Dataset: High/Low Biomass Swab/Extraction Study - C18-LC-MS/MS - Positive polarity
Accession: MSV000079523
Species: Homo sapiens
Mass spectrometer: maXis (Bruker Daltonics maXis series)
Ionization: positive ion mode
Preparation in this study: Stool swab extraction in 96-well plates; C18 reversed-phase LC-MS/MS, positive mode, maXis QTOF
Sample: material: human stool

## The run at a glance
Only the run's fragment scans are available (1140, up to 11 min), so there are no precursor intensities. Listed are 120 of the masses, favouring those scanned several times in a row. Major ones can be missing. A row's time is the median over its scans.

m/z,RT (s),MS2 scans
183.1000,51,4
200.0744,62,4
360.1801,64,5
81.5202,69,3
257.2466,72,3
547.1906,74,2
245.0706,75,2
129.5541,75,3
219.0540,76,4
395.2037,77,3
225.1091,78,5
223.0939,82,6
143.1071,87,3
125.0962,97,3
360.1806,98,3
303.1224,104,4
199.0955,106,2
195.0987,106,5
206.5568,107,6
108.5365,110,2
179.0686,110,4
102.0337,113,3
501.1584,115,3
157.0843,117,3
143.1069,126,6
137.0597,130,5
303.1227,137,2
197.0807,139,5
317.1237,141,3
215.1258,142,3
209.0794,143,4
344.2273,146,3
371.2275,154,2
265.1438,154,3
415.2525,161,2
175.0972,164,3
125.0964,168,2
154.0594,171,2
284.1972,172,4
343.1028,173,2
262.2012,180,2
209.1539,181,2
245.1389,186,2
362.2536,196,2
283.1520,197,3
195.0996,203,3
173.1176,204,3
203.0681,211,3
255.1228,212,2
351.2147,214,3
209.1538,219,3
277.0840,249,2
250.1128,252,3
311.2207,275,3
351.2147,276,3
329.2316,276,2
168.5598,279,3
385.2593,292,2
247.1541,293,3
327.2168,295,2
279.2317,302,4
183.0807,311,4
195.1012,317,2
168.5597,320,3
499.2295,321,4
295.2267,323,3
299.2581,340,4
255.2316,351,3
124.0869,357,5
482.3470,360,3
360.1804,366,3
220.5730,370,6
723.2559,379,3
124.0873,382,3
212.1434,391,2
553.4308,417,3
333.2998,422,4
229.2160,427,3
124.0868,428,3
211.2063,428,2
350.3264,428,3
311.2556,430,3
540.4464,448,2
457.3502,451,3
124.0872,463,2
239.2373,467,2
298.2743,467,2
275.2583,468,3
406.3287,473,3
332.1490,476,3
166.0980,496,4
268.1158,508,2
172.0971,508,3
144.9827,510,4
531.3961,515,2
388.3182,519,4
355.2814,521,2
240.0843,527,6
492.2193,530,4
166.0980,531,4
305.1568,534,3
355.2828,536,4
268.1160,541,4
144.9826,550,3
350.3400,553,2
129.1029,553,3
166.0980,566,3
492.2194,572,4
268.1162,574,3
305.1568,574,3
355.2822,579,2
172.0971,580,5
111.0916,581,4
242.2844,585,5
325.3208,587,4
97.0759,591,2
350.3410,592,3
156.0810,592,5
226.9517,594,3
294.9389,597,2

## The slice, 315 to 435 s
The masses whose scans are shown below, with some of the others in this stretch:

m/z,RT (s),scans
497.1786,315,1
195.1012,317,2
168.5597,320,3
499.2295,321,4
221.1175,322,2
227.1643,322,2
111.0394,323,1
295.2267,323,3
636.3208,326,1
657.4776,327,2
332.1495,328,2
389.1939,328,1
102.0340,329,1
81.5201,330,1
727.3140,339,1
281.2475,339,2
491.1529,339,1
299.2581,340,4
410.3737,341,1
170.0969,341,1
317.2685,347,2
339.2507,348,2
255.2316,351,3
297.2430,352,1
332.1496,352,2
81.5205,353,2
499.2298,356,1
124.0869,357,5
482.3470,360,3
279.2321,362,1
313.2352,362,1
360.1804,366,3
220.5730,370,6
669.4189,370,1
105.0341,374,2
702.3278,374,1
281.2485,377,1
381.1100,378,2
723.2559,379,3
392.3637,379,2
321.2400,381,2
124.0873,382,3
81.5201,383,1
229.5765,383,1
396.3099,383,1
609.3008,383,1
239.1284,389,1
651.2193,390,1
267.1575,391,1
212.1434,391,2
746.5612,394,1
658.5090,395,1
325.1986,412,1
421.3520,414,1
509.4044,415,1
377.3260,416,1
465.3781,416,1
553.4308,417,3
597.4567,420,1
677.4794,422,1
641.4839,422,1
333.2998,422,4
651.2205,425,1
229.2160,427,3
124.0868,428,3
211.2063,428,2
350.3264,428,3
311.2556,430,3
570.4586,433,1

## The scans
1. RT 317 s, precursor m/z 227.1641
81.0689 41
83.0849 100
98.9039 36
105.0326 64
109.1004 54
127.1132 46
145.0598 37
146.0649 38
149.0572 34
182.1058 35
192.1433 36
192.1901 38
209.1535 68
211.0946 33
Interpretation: The ion is C13H23O3+. Much of the strong signal is not assigned to this ion.

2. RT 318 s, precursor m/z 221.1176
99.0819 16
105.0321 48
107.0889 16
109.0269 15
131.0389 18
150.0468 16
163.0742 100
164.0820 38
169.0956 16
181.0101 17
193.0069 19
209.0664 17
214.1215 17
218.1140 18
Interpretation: C13H17O3+; most likely C13H16O3 as [M+H]+. No structure assigned. Much of the strong signal is not assigned to this ion.

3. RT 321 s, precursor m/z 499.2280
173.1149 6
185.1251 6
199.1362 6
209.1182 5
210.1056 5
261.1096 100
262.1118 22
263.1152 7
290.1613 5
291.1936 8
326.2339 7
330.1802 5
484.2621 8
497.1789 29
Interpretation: Ion formula probably C26H36NaO8+. Another ion of the same compound would help confirm this. Confidence 0.64.
Assigned peaks:
- m/z 209.1182 C12H17O3+
- m/z 261.1096 C13H18NaO4+

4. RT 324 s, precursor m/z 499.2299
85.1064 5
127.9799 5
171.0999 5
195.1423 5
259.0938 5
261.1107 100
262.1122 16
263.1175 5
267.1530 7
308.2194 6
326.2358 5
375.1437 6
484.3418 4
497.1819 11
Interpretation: C26H36NaO8+; most likely C13H18O4 as [2M+Na]+. No structure assigned. Confidence 0.91. Likely class: Benzene and substituted derivatives. Another ion of the same compound would help confirm this.
Assigned peaks:
- m/z 171.0999 C7H16NaO3+
- m/z 259.0938 C13H16NaO4+

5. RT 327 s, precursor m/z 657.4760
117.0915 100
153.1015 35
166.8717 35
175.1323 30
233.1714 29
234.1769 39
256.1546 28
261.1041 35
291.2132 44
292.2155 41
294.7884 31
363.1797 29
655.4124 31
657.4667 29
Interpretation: Ion formula probably C33H69O12+. The call may need more than this one scan. Much of the strong signal is not assigned to this ion.

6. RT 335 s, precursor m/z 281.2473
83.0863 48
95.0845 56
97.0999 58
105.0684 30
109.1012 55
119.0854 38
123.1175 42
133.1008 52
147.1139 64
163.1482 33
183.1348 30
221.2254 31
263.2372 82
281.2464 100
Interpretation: The ion is C18H33O2+. Confidence 1.00.
Assigned peaks:
- m/z 83.0863 C6H11+
- m/z 95.0845 C7H11+
- m/z 97.0999 C7H13+
- m/z 109.1012 C8H13+
- m/z 119.0854 C9H11+
- m/z 123.1175 C9H15+
- m/z 133.1008 C10H13+
- m/z 163.1482 C12H19+
- m/z 221.2254 C16H29+
- m/z 263.2372 C18H31O+
- m/z 281.2464 C18H33O2+ precursor

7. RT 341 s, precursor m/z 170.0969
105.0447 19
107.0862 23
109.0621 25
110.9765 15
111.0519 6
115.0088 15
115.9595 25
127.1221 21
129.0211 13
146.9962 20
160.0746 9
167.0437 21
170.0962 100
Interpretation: Formula: undetermined. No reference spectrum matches.

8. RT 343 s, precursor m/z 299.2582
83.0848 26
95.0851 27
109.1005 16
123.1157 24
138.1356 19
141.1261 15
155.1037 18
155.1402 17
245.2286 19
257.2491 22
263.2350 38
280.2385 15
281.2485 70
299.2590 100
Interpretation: The ion is C18H35O3+. Confidence 0.98.
Assigned peaks:
- m/z 83.0848 C6H11+
- m/z 95.0851 C7H11+
- m/z 109.1005 C8H13+
- m/z 123.1157 C9H15+
- m/z 141.1261 C9H17O+
- m/z 245.2286 C18H29+
- m/z 257.2491 C16H33O2+
- m/z 263.2350 C18H31O+
- m/z 281.2485 C18H33O2+
- m/z 299.2590 C18H35O3+ precursor

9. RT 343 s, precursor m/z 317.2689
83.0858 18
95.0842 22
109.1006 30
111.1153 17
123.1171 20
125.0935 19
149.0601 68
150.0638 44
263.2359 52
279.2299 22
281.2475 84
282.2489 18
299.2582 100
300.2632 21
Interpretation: C18H37O4+; most likely C18H36O4 as [M+H]+. No structure assigned. Confidence 0.95.
Assigned peaks:
- m/z 83.0858 C6H11+
- m/z 95.0842 C7H11+
- m/z 109.1006 C8H13+
- m/z 123.1171 C9H15+
- m/z 263.2359 C18H31O+
- m/z 281.2475 C18H33O2+
- m/z 299.2582 C18H35O3+

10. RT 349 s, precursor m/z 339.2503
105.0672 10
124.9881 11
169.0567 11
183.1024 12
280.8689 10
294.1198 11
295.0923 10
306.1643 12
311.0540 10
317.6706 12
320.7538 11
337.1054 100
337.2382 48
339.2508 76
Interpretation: Comes out with scan 9, and the two masses fit one molecule, C18H36O4, as [M+H]+ there and [M+Na]+ here. That would make the ion C18H36NaO4+.

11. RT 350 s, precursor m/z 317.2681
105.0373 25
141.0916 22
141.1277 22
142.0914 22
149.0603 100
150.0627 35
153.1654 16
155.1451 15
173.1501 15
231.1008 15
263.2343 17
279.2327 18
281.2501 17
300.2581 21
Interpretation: Ion formula probably C18H37O4+.

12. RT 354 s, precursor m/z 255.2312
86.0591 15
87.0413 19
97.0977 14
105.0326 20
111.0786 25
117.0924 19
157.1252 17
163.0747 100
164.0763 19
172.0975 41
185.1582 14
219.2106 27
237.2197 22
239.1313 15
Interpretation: Ion formula probably C16H31O2+. Much of the strong signal is not assigned to this ion.

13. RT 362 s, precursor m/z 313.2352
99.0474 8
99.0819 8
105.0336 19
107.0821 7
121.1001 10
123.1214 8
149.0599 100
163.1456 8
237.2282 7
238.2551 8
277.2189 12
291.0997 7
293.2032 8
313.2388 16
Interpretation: The ion is C18H33O4+. A better scan would help confirm this. Confidence 0.91.
Assigned peaks:
- m/z 99.0819 C6H11O+
- m/z 105.0336 C7H5O+
- m/z 121.1001 C9H13+
- m/z 149.0599 C9H9O2+
- m/z 277.2189 C18H29O2+
- m/z 313.2388 C18H33O4+ precursor

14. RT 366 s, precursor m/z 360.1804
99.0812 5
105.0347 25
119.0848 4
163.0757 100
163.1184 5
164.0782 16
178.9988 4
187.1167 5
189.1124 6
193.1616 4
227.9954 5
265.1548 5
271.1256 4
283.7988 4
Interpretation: The ion is C20H26NO5+. Confidence 0.93.
Assigned peaks:
- m/z 99.0812 C6H11O+
- m/z 105.0347 C7H5O+
- m/z 119.0848 C9H11+
- m/z 163.0757 C10H11O2+
- m/z 189.1124 C9H17O4+

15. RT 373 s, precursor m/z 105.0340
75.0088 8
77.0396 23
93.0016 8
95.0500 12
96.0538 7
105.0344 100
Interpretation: C7H5O+; most likely C7H4O as [M+H]+. No structure assigned.

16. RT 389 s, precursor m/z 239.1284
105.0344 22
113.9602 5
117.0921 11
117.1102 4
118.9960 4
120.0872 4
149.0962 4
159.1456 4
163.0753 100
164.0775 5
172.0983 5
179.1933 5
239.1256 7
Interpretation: C13H19O4+; most likely C13H18O4 as [M+H]+. No structure assigned. A better scan would help confirm this. Confidence 0.87.
Assigned peaks:
- m/z 105.0344 C7H5O+
- m/z 117.0921 C6H13O2+
- m/z 149.0962 C10H13O+
- m/z 163.0753 C10H11O2+
- m/z 239.1256 C13H19O4+ precursor
Structure candidates for C13H18O4 [M+H]+, most likely first:
- 31% 1-(2-hydroxypropoxy)propan-2-yl benzoate, CC(O)COCC(C)OC(=O)c1ccccc1
- 11% 1-(1-hydroxypropan-2-yloxy)propan-2-yl benzoate, CC(CO)OCC(C)OC(=O)c1ccccc1
- 58% not listed

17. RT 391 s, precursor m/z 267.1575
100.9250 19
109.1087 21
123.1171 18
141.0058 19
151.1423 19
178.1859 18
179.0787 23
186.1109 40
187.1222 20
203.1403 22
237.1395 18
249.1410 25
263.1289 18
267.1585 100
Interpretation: Losses from the precursor: CH2O2 + H2O to 203.1403. Small ions: 123.1171 C9H15+. Formula: undetermined. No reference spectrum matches.

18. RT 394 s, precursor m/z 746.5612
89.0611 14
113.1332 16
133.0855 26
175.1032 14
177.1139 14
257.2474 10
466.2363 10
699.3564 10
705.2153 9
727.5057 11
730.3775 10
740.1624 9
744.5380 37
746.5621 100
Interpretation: Ion formula probably C37H80NO13+. A better scan would help confirm this.

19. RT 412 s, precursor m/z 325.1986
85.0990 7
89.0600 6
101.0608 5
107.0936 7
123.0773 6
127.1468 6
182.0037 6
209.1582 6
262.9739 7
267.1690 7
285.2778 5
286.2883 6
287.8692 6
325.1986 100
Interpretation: The ion is C16H30NaO5+. Another ion of the same compound would help confirm this.

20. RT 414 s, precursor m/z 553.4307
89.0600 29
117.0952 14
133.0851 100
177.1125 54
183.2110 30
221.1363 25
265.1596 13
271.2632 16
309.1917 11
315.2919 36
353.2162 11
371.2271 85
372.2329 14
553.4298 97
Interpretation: C29H61O9+; most likely C29H60O9 as [M+H]+. No structure assigned. Confidence 0.91. Likely class: Organooxygen compounds. A better scan would help confirm this.
Assigned peaks:
- m/z 89.0600 C4H9O2+
- m/z 133.0851 C6H13O3+
- m/z 177.1125 C8H17O4+
- m/z 183.2110 C13H27+
- m/z 271.2632 C17H35O2+
- m/z 309.1917 C14H29O7+
- m/z 315.2919 C19H39O3+
- m/z 353.2162 C16H33O8+
- m/z 371.2271 C16H35O9+
- m/z 553.4298 C29H61O9+ precursor
Structure candidates for C29H60O9 [M+H]+, most likely first:
- 32% CCCCCCCCCCCCCOCCOCCOCCOCCOCCOCCOCCOCCO
- 4% CC(C)CCCCCCCCCCOCCOCCOCCOCCOCCOCCOCCOCCO
- 64% not listed

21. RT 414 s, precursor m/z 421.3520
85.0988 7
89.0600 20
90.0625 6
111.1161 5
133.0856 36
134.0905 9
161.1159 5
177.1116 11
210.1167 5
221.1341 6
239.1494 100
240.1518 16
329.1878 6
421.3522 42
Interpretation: The ion is C23H49O6+. Confidence 0.99. Likely class: Organooxygen compounds. May be an in-source fragment.
Assigned peaks:
- m/z 111.1161 C8H15+
- m/z 161.1159 C8H17O3+
- m/z 239.1494 C10H23O6+
- m/z 421.3522 C23H49O6+ precursor

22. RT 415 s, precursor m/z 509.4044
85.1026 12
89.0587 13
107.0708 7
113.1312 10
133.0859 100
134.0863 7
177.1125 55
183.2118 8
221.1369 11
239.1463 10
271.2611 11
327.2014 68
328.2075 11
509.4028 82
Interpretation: C27H57O8+; most likely C27H56O8 as [M+H]+. No structure assigned. Confidence 0.85.
Assigned peaks:
- m/z 85.1026 C6H13+
- m/z 107.0708 C4H11O3+
- m/z 113.1312 C8H17+
- m/z 183.2118 C13H27+
- m/z 271.2611 C17H35O2+
- m/z 327.2014 C14H31O8+
- m/z 509.4028 C27H57O8+ precursor
Structure candidates for C27H56O8 [M+H]+, most likely first:
- 27% CCCCCCCCCCCCCOCCOCCOCCOCCOCCOCCOCCO
- 11% CC(C)CCCCCCCCCCOCCOCCOCCOCCOCCOCCOCCO
- 62% not listed

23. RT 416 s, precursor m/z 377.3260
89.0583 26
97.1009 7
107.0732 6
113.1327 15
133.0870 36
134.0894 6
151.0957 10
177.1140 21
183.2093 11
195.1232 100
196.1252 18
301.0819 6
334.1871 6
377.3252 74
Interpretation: C21H45O5+; most likely C21H44O5 as [M+H]+. No structure assigned. Confidence 0.94. Likely class: Organooxygen compounds.
Assigned peaks:
- m/z 97.1009 C7H13+
- m/z 113.1327 C8H17+
- m/z 151.0957 C6H15O4+
- m/z 183.2093 C13H27+
- m/z 195.1232 C8H19O5+
- m/z 377.3252 C21H45O5+ precursor
Structure candidates for C21H44O5 [M+H]+, most likely first:
- 43% 2-[2-[2-(2-tridecoxyethoxy)ethoxy]ethoxy]ethanol, CCCCCCCCCCCCCOCCOCCOCCOCCO
- 5% 2-[2-[2-[2-(11-methyldodecoxy)ethoxy]ethoxy]ethoxy]ethanol, CC(C)CCCCCCCCCCOCCOCCOCCOCCO
- 52% not listed

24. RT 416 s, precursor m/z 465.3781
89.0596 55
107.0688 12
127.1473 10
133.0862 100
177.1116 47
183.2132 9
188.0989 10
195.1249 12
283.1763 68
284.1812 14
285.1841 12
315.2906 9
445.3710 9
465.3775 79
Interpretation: C25H53O7+; most likely C25H52O7 as [M+H]+. No structure assigned. Confidence 0.92.
Assigned peaks:
- m/z 127.1473 C9H19+
- m/z 283.1763 C12H27O7+
- m/z 315.2906 C19H39O3+
- m/z 465.3775 C25H53O7+ precursor
Structure candidates for C25H52O7 [M+H]+, most likely first:
- 33% CCCCCCCCCCCCCOCCOCCOCCOCCOCCOCCO
- 13% CC(C)CCCCCCCCCCOCCOCCOCCOCCOCCOCCO
- 54% not listed

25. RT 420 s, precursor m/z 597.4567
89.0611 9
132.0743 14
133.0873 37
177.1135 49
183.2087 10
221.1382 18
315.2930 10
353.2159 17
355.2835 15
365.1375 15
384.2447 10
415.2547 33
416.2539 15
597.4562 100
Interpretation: Ion formula probably C31H65O10+.

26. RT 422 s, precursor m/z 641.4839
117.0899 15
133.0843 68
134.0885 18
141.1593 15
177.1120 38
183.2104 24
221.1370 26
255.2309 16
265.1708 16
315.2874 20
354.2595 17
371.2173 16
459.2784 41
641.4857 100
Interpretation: Ion formula probably C33H69O11+.

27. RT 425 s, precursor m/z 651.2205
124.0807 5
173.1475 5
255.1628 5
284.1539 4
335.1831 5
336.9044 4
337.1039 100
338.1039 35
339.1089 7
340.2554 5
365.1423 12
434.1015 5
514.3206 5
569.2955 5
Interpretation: [2M+Na]+ of C18H18O5; a weak lead is Diethylene glycol dibenzoate, O=C(OCCOCCOC(=O)c1ccccc1)c1ccccc1 or something close to it. Another ion of the same compound would help confirm this. Confidence 0.59.

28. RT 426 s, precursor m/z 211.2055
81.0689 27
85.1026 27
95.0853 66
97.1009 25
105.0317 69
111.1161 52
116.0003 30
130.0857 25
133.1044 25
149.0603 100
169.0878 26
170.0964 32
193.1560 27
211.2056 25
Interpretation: The ion is C14H27O+. A better scan would help confirm this. Much of the strong signal is not assigned to this ion.

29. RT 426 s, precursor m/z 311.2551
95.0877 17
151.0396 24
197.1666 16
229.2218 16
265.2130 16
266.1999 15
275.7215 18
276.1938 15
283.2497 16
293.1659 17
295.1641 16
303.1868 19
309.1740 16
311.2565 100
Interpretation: Ion formula probably C17H36NaO3+. Another ion of the same compound would help confirm this. Much of the strong signal is not assigned to this ion.

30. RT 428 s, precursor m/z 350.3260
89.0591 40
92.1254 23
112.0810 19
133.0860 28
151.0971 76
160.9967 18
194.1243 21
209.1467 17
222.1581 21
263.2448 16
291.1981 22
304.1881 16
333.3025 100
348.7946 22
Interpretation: [M+NH4]+ of C19H40O4; a weak lead is 2-[2-(2-tridecoxyethoxy)ethoxy]ethanol, CCCCCCCCCCCCCOCCOCCOCCO or something close to it. Much of the strong signal is not assigned to this ion.

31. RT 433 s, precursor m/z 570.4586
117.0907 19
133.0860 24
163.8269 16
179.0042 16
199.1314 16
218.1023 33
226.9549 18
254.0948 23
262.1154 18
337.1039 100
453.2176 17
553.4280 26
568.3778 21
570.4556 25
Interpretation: Losses from the precursor: NH3 to 553.4280. Formula: undetermined. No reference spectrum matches.

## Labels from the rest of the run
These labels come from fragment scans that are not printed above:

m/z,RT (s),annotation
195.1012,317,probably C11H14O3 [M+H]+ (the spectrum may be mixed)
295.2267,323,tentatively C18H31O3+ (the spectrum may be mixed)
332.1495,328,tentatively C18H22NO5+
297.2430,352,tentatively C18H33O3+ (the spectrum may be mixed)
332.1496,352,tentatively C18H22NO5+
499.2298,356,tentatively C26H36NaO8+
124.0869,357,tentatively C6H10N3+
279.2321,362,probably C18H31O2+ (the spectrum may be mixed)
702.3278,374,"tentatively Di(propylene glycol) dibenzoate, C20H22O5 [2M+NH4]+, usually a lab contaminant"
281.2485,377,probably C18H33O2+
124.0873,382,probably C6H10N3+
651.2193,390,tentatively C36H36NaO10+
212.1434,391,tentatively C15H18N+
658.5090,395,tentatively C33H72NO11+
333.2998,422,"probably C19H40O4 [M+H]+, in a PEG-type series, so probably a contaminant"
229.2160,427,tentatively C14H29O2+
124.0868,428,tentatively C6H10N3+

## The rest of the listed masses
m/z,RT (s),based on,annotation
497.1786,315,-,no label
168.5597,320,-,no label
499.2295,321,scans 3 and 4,probably C13H18O4 [2M+Na]+
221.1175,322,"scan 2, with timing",probably [M+H-H2O]+ of the molecule that gives 499.2295 (C13H18O4)
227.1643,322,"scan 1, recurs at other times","probably C13H23O3+ (the spectrum may be mixed) (perhaps background, or a peak's tail)"
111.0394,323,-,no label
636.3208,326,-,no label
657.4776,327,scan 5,tentatively C33H69O12+ (the spectrum may be mixed)
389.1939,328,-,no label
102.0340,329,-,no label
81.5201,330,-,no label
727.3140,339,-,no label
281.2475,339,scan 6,C18H33O2+
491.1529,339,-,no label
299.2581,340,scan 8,C18H35O3+
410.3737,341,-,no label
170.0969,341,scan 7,no label
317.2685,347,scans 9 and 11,probably C18H36O4 [M+H]+
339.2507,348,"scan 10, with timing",probably [M+Na]+ of the molecule that gives 317.2685 (C18H36O4)
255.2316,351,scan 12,tentatively C16H31O2+ (the spectrum may be mixed)
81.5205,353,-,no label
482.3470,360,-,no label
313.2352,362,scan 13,probably C18H33O4+
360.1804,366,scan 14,C20H26NO5+
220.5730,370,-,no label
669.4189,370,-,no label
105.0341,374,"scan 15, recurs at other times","probably C7H4O [M+H]+ (perhaps background, or a peak's tail)"
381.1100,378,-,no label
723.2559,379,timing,"probably [2M+K]+ of the molecule that gives 702.3278 (tentatively Di(propylene glycol) dibenzoate), usually a lab contaminant"
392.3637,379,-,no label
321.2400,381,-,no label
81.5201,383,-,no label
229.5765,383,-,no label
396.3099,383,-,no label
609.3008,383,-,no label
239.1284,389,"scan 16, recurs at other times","probably C13H18O4 [M+H]+ (perhaps background, or a peak's tail)"
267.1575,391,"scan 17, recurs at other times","no label (perhaps background, or a peak's tail)"
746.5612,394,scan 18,tentatively C37H80NO13+
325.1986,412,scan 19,probably C16H30NaO5+
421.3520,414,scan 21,"C23H49O6+, in a PEG-type series, so probably a contaminant"
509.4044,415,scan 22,"probably C27H56O8 [M+H]+, in a PEG-type series, so probably a contaminant"
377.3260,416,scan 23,"probably C21H44O5 [M+H]+, in a PEG-type series, so probably a contaminant"
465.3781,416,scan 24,"probably C25H52O7 [M+H]+, in a PEG-type series, so probably a contaminant"
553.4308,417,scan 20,"probably C29H60O9 [M+H]+, in a PEG-type series, so probably a contaminant"
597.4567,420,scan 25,"tentatively C31H65O10+, in a PEG-type series, so probably a contaminant"
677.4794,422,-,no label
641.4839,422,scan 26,"tentatively C33H69O11+, in a PEG-type series, so probably a contaminant"
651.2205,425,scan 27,"tentatively Diethylene glycol dibenzoate or an isomer, C18H18O5 [2M+Na]+, usually a lab contaminant"
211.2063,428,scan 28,probably C14H27O+ (the spectrum may be mixed)
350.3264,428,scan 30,"tentatively 2-[2-(2-tridecoxyethoxy)ethoxy]ethanol or an isomer, C19H40O4 [M+NH4]+ (the spectrum may be mixed), usually a lab contaminant"
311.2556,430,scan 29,tentatively C17H36NaO3+ (the spectrum may be mixed)
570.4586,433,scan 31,no label

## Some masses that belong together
- At 321 s, 2 masses probably come from one molecule, C13H18O4: 499.2295 [2M+Na]+ and 221.1175 [M+H-H2O]+.
- At 347 s, 2 masses probably come from one molecule, C18H36O4: 317.2685 [M+H]+ and 339.2507 [M+Na]+.
- At 374 s, 2 masses probably come from one molecule, tentatively Di(propylene glycol) dibenzoate (C20H22O5), usually a lab contaminant: 702.3278 [2M+NH4]+ and 723.2559 [2M+K]+.